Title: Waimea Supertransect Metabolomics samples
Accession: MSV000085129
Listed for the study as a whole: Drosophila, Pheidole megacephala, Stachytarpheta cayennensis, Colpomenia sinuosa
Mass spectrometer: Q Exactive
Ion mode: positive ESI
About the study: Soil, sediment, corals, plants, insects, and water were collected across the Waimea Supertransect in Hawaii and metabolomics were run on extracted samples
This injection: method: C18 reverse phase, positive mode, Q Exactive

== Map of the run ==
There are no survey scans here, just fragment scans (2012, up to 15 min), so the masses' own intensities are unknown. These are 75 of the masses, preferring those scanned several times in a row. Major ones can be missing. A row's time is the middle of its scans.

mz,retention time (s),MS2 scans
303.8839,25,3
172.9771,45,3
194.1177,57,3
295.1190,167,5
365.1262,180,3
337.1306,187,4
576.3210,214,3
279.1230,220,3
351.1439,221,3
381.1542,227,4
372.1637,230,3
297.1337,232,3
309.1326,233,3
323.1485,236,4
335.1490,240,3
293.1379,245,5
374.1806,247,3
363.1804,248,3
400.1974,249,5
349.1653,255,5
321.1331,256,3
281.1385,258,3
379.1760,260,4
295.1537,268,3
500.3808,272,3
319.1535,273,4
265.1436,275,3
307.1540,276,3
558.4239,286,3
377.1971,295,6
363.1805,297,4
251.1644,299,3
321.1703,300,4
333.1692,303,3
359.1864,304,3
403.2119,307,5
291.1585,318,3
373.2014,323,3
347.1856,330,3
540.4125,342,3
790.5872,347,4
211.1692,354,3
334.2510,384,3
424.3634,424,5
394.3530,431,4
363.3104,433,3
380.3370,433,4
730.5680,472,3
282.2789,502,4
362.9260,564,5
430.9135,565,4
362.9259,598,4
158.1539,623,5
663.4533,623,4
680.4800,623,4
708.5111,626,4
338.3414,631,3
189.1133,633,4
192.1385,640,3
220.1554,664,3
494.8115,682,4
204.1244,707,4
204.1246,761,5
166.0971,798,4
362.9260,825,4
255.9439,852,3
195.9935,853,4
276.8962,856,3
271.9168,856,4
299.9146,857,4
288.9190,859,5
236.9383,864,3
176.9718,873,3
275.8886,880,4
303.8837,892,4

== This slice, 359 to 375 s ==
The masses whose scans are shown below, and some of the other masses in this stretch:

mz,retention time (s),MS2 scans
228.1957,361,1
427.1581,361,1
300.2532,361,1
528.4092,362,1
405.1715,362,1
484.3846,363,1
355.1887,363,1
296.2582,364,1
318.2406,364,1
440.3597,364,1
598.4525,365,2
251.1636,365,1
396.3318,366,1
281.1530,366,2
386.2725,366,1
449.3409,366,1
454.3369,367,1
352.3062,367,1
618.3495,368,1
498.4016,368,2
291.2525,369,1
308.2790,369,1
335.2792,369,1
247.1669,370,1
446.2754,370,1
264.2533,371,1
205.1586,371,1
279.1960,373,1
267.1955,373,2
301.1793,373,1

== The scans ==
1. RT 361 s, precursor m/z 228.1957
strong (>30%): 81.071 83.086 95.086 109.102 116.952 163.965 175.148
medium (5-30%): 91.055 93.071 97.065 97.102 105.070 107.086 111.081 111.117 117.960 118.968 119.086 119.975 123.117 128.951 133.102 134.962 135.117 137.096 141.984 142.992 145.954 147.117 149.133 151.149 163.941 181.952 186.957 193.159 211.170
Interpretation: Ion formula C13H26NO2+; adduct and structure open.
Peaks: 211.170 C13H23O2+ (loss of NH3); 193.159 C13H21O+ (loss of H2O + NH3); 175.148 C13H19+ (loss of 2 H2O + NH3); 151.149 C11H19+ (loss of C2H7NO2); 149.133 C11H17+; 147.117 C11H15+; 135.117 C10H15+; 133.102 C10H13+; 123.117 C9H15+; 119.086 C9H11+; 111.117 C8H15+; 111.081 C7H11O+; 109.102 C8H13+; 107.086 C8H11+; 105.070 C8H9+; 97.102 C7H13+; 97.065 C6H9O+; 95.086 C7H11+; 93.071 C7H9+; 91.055 C7H7+; 83.086 C6H11+; 81.071 C6H9+

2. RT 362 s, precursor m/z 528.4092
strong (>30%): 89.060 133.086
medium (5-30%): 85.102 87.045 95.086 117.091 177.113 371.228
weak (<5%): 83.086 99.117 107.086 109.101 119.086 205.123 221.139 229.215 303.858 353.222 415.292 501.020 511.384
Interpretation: [M+NH4]+ of C26H54O9; a weak lead is CCCCCCCCCCOCCOCCOCCOCCOCCOCCOCCOCCO or something close to it.
Peaks: 511.384 C26H55O9+ (loss of NH3); 371.228 C16H35O9+; 177.113 C8H17O4+; 133.086 C6H13O3+; 117.091 C6H13O2+; 109.101 C8H13+; 95.086 C7H11+; 89.060 C4H9O2+; 87.045 C4H7O2+; 85.102 C6H13+

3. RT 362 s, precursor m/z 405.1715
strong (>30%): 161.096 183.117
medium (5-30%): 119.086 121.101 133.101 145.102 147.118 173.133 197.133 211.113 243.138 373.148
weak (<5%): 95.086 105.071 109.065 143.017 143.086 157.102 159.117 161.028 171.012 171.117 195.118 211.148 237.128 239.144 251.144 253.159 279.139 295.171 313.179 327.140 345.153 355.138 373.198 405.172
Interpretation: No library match. Tentative formulas, best first: C26H21N4O+ 0.36. Fragments with one fitting formula: 173.133 C13H17+, 147.118 C11H15+, 145.102 C11H13+, 133.101 C10H13+, 121.101 C9H13+, 119.086 C9H11+.

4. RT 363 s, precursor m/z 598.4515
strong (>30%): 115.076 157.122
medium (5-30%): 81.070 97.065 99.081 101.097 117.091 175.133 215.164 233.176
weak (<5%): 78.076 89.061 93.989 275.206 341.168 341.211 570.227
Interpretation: Likely formula C30H60O10 ([M+NH4]+, ion C30H64NO10+).
Peaks: 233.176 C12H25O4+; 215.164 C12H23O3+; 175.133 C9H19O3+; 157.122 C9H17O2+; 117.091 C6H13O2+; 115.076 C6H11O2+; 101.097 C6H13O+; 99.081 C6H11O+; 97.065 C6H9O+; 89.061 C4H9O2+; 81.070 C6H9+
Ranked candidates for C30H60O10 [M+NH4]+: 0.16 C=CCOCC(C)OCC(C)OCC(C)OCC(C)OCC(C)OCC(C)OCC(C)OCC(C)OCC(C)O (in silico); 0.04 C=CCOC(C)COC(C)COC(C)COC(C)COC(C)COC(C)COC(C)COC(C)COC(C)CO (in silico); 0.03 1,5,9,13,17,21,25,29,33,37-decaoxacyclotetracontane, C1COCCCOCCCOCCCOCCCOCCCOCCCOCCCOCCCOCCCOC1; 0.77 something else

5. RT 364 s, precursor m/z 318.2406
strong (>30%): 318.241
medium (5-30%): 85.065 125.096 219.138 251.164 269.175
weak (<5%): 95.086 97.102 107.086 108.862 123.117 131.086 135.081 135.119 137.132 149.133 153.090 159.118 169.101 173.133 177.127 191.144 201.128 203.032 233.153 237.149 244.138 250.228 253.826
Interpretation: Ion formula C18H33NNaO2+; adduct and structure open. This ion alone may not settle the call.

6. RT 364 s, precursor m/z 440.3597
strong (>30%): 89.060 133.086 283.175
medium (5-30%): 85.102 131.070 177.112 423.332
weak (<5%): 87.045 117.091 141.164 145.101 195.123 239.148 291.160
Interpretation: [M+NH4]+ of C22H46O7; a weak lead is CCCCCCCCCCOCCOCCOCCOCCOCCOCCO or something close to it.
Peaks: 423.332 C22H47O7+ (loss of NH3); 283.175 C12H27O7+; 177.112 C8H17O4+; 133.086 C6H13O3+; 131.070 C6H11O3+; 89.060 C4H9O2+; 85.102 C6H13+
Ranked candidates for C22H46O7 [M+NH4]+: 0.45 CCCCCCCCCCOCCOCCOCCOCCOCCOCCO; 0.06 CC(C)CCCCCCCOCCOCCOCCOCCOCCOCCO; 0.49 something else

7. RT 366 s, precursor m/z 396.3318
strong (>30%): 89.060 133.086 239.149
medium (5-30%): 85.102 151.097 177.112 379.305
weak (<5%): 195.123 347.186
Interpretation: Likely formula C20H42O6 ([M+NH4]+, ion C20H46NO6+).
Peaks: 379.305 C20H43O6+ (loss of NH3); 239.149 C10H23O6+; 177.112 C8H17O4+; 151.097 C6H15O4+; 133.086 C6H13O3+; 89.060 C4H9O2+; 85.102 C6H13+
Ranked candidates for C20H42O6 [M+NH4]+: 0.52 2-[2-[2-[2-(2-decoxyethoxy)ethoxy]ethoxy]ethoxy]ethanol, CCCCCCCCCCOCCOCCOCCOCCOCCO; 0.06 CCCCC(C)CCCCOCCOCCOCCOCCOCCO; 0.05 CCCCCCC(C)CCOCCOCCOCCOCCOCCO; 0.04 CC(C)CCCCCCCOCCOCCOCCOCCOCCO; 0.04 CCCCCC(C)CCCOCCOCCOCCOCCOCCO; 0.29 something else

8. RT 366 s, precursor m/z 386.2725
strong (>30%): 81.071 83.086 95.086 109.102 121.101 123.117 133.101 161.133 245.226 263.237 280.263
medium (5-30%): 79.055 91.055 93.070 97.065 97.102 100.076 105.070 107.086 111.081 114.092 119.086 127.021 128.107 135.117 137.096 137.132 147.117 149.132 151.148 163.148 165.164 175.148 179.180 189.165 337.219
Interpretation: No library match. Tentative formulas, best first: C21H40NO3S+ 0.81. Top candidate: [M+H]+ of C21H39NO3S. Assuming C21H40NO3S+: fragment formulas: 337.219 C20H33O2S+, 280.263 C18H34NO+, 263.237 C18H31O+, 245.226 C18H29+, 189.165 C14H21+, 179.180 C13H23+, 175.148 C13H19+, 165.164 C12H21+, 163.148 C12H19+, 161.133 C12H17+, 151.148 C11H19+, 149.132 C11H17+, 147.117 C11H15+, 137.132 C10H17+, 137.096 C9H13O+, 135.117 C10H15+, 133.101 C10H13+, 128.107 C7H14NO+, 127.021 C6H7OS+, 123.117 C9H15+, 121.101 C9H13+, 119.086 C9H11+, 114.092 C6H12NO+, 111.081 C7H11O+, 109.102 C8H13+, 107.086 C8H11+, 105.070 C8H9+, 100.076 C5H10NO+, 97.102 C7H13+, 97.065 C6H9O+, 95.086 C7H11+, 93.070 C7H9+, 91.055 C7H7+, 83.086 C6H11+, 81.071 C6H9+, 79.055 C6H7+.

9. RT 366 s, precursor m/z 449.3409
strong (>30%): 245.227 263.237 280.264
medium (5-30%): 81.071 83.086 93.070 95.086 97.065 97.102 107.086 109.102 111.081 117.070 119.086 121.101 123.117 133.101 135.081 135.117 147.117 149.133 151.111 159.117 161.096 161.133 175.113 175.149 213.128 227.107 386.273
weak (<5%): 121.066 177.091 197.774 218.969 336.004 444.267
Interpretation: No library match. No confident formula. Fragments with one fitting formula: 161.133 C12H17+, 159.117 C12H15+, 149.133 C11H17+, 147.117 C11H15+, 135.117 C10H15+, 135.081 C9H11O+, 133.101 C10H13+, 123.117 C9H15+, 121.101 C9H13+, 119.086 C9H11+, 117.070 C9H9+, 111.081 C7H11O+, 109.102 C8H13+, 107.086 C8H11+, 97.102 C7H13+, 97.065 C6H9O+, 95.086 C7H11+, 93.070 C7H9+, 83.086 C6H11+, 81.071 C6H9+.

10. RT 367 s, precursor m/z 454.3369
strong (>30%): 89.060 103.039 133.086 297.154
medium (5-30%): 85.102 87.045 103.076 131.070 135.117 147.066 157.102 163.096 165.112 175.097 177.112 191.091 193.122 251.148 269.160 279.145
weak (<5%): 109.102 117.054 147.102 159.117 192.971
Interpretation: [M+NH4]+ of C22H44O8; a weak lead is CCCCCCCCCCOCCOCCOCCOCCOCCOCC(=O)O or something close to it.
Peaks: 269.160 C11H25O7+; 193.122 C12H17O2+; 191.091 C8H15O5+; 177.112 C8H17O4+; 175.097 C8H15O4+; 165.112 C7H17O4+; 163.096 C7H15O4+; 157.102 C12H13+; 147.102 C7H15O3+; 147.066 C6H11O4+; 135.117 C10H15+; 133.086 C6H13O3+; 131.070 C6H11O3+; 117.054 C5H9O3+; 109.102 C8H13+; 103.076 C5H11O2+; 103.039 C4H7O3+; 89.060 C4H9O2+; 87.045 C4H7O2+; 85.102 C6H13+

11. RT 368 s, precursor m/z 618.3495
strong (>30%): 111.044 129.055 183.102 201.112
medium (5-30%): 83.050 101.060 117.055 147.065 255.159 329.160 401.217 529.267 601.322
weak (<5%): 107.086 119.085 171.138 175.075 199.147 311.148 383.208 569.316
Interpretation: Likely (AA-BD)3 cyclic, O=C1CCCCC(=O)OCCCCOC(=O)CCCCC(=O)OCCCCOC(=O)CCCCC(=O)OCCCCO1 (C30H48O12, [M+NH4]+). Class: Carboxylic acids and derivatives.
Peaks: 601.322 C30H49O12+ (loss of NH3); 529.267 C26H41O11+ (loss of C4H11NO); 401.217 C20H33O8+; 329.160 C16H25O7+; 311.148 C16H23O6+; 255.159 C14H23O4+; 201.112 C10H17O4+; 183.102 C10H15O3+; 171.138 C10H19O2+; 147.065 C6H11O4+; 129.055 C6H9O3+; 117.055 C5H9O3+; 111.044 C6H7O2+; 101.060 C5H9O2+; 83.050 C5H7O+
Ranked candidates for C30H48O12 [M+NH4]+: 0.81 (AA-BD)3 cyclic, O=C1CCCCC(=O)OCCCCOC(=O)CCCCC(=O)OCCCCOC(=O)CCCCC(=O)OCCCCO1; 0.19 something else

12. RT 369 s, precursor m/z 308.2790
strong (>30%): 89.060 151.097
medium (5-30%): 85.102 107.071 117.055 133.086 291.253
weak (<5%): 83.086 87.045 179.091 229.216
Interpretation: [M+NH4]+ of C16H34O4; a weak lead is 2-[2-(2-decoxyethoxy)ethoxy]ethanol, CCCCCCCCCCOCCOCCOCCO or something close to it.
Peaks: 291.253 C16H35O4+ (loss of NH3); 151.097 C6H15O4+; 117.055 C5H9O3+; 107.071 C4H11O3+; 85.102 C6H13+

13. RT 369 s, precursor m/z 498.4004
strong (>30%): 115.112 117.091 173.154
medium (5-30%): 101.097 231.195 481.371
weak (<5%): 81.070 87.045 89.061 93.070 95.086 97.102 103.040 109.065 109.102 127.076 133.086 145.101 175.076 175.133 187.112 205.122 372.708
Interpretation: Likely formula C25H52O8 ([M+NH4]+, ion C25H56NO8+). Class: Organooxygen compounds.
Peaks: 231.195 C13H27O3+; 173.154 C10H21O2+; 117.091 C6H13O2+; 115.112 C7H15O+; 101.097 C6H13O+

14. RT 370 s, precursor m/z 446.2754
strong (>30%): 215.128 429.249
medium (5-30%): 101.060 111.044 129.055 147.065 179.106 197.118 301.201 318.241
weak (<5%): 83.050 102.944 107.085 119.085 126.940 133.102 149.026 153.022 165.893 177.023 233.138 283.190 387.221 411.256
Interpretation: Ion formula C22H40NO8+; adduct and structure open.
Peaks: 429.249 C22H37O8+ (loss of NH3); 301.201 C16H29O5+; 283.190 C16H27O4+; 215.128 C11H19O4+; 197.118 C11H17O3+; 179.106 C11H15O2+; 147.065 C6H11O4+; 133.102 C10H13+; 129.055 C6H9O3+; 111.044 C6H7O2+; 101.060 C5H9O2+; 83.050 C5H7O+

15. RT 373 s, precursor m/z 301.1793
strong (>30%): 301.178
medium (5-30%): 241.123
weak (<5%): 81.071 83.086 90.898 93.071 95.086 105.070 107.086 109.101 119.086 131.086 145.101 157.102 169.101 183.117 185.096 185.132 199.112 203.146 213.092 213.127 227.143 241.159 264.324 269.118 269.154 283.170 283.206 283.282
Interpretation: Ion formula C17H26NaO3+; adduct and structure open. This ion alone may not settle the call.
Peaks: 301.178 C17H26NaO3+ precursor; 241.159 C17H21O+; 227.143 C16H19O+; 213.127 C13H18NaO+ (loss of C4H8O2); 199.112 C14H15O+; 183.117 C14H15+; 157.102 C12H13+; 145.101 C11H13+; 131.086 C10H11+; 119.086 C9H11+; 109.101 C8H13+; 107.086 C8H11+; 105.070 C8H9+; 95.086 C7H11+; 93.071 C7H9+; 83.086 C6H11+; 81.071 C6H9+

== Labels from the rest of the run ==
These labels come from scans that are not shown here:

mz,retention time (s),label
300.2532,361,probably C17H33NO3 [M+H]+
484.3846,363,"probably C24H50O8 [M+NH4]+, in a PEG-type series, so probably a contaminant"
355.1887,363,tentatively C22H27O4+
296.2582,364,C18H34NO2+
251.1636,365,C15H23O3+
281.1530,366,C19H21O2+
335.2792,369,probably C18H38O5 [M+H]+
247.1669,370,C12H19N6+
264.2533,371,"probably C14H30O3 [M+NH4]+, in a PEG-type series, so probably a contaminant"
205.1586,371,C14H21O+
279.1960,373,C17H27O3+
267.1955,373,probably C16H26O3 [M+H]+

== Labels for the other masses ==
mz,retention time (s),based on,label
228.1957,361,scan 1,C13H26NO2+
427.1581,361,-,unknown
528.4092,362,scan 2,"tentatively CCCCCCCCCCOCCOCCOCCOCCOCCOCCOCCOCCO or an isomer, C26H54O9 [M+NH4]+, usually a lab contaminant"
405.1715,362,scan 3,unknown
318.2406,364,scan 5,probably C18H33NNaO2+
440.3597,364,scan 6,"tentatively CCCCCCCCCCOCCOCCOCCOCCOCCOCCO or an isomer, C22H46O7 [M+NH4]+, usually a lab contaminant"
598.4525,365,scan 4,probably C30H60O10 [M+NH4]+
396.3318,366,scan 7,"probably C20H42O6 [M+NH4]+, in a PEG-type series, so probably a contaminant"
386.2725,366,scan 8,unknown
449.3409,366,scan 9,unknown
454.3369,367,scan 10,"tentatively CCCCCCCCCCOCCOCCOCCOCCOCCOCC(=O)O or an isomer, C22H44O8 [M+NH4]+, usually a lab contaminant"
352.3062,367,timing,probably [M+NH4]+ of the molecule that gives 335.2792 (C18H38O5)
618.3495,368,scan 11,"likely (AA-BD)3 cyclic, C30H48O12 [M+NH4]+, usually a lab contaminant"
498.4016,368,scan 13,probably C25H52O8 [M+NH4]+
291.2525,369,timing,"probably [M+H]+ of the molecule that gives 308.2790 (tentatively 2-[2-(2-decoxyethoxy)ethoxy]ethanol or an isomer), usually a lab contaminant"
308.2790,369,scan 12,"tentatively 2-[2-(2-decoxyethoxy)ethoxy]ethanol or an isomer, C16H34O4 [M+NH4]+, usually a lab contaminant"
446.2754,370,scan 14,C22H40NO8+
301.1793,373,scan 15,probably C17H26NaO3+

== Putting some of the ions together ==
- At 369 s, 2 masses probably come from one molecule, tentatively 2-[2-(2-decoxyethoxy)ethoxy]ethanol or an isomer (C16H34O4), usually a lab contaminant: 308.2790 [M+NH4]+ and 291.2525 [M+H]+.
- At 369 s, 2 masses probably come from one molecule, C18H38O5: 335.2792 [M+H]+ and 352.3062 [M+NH4]+.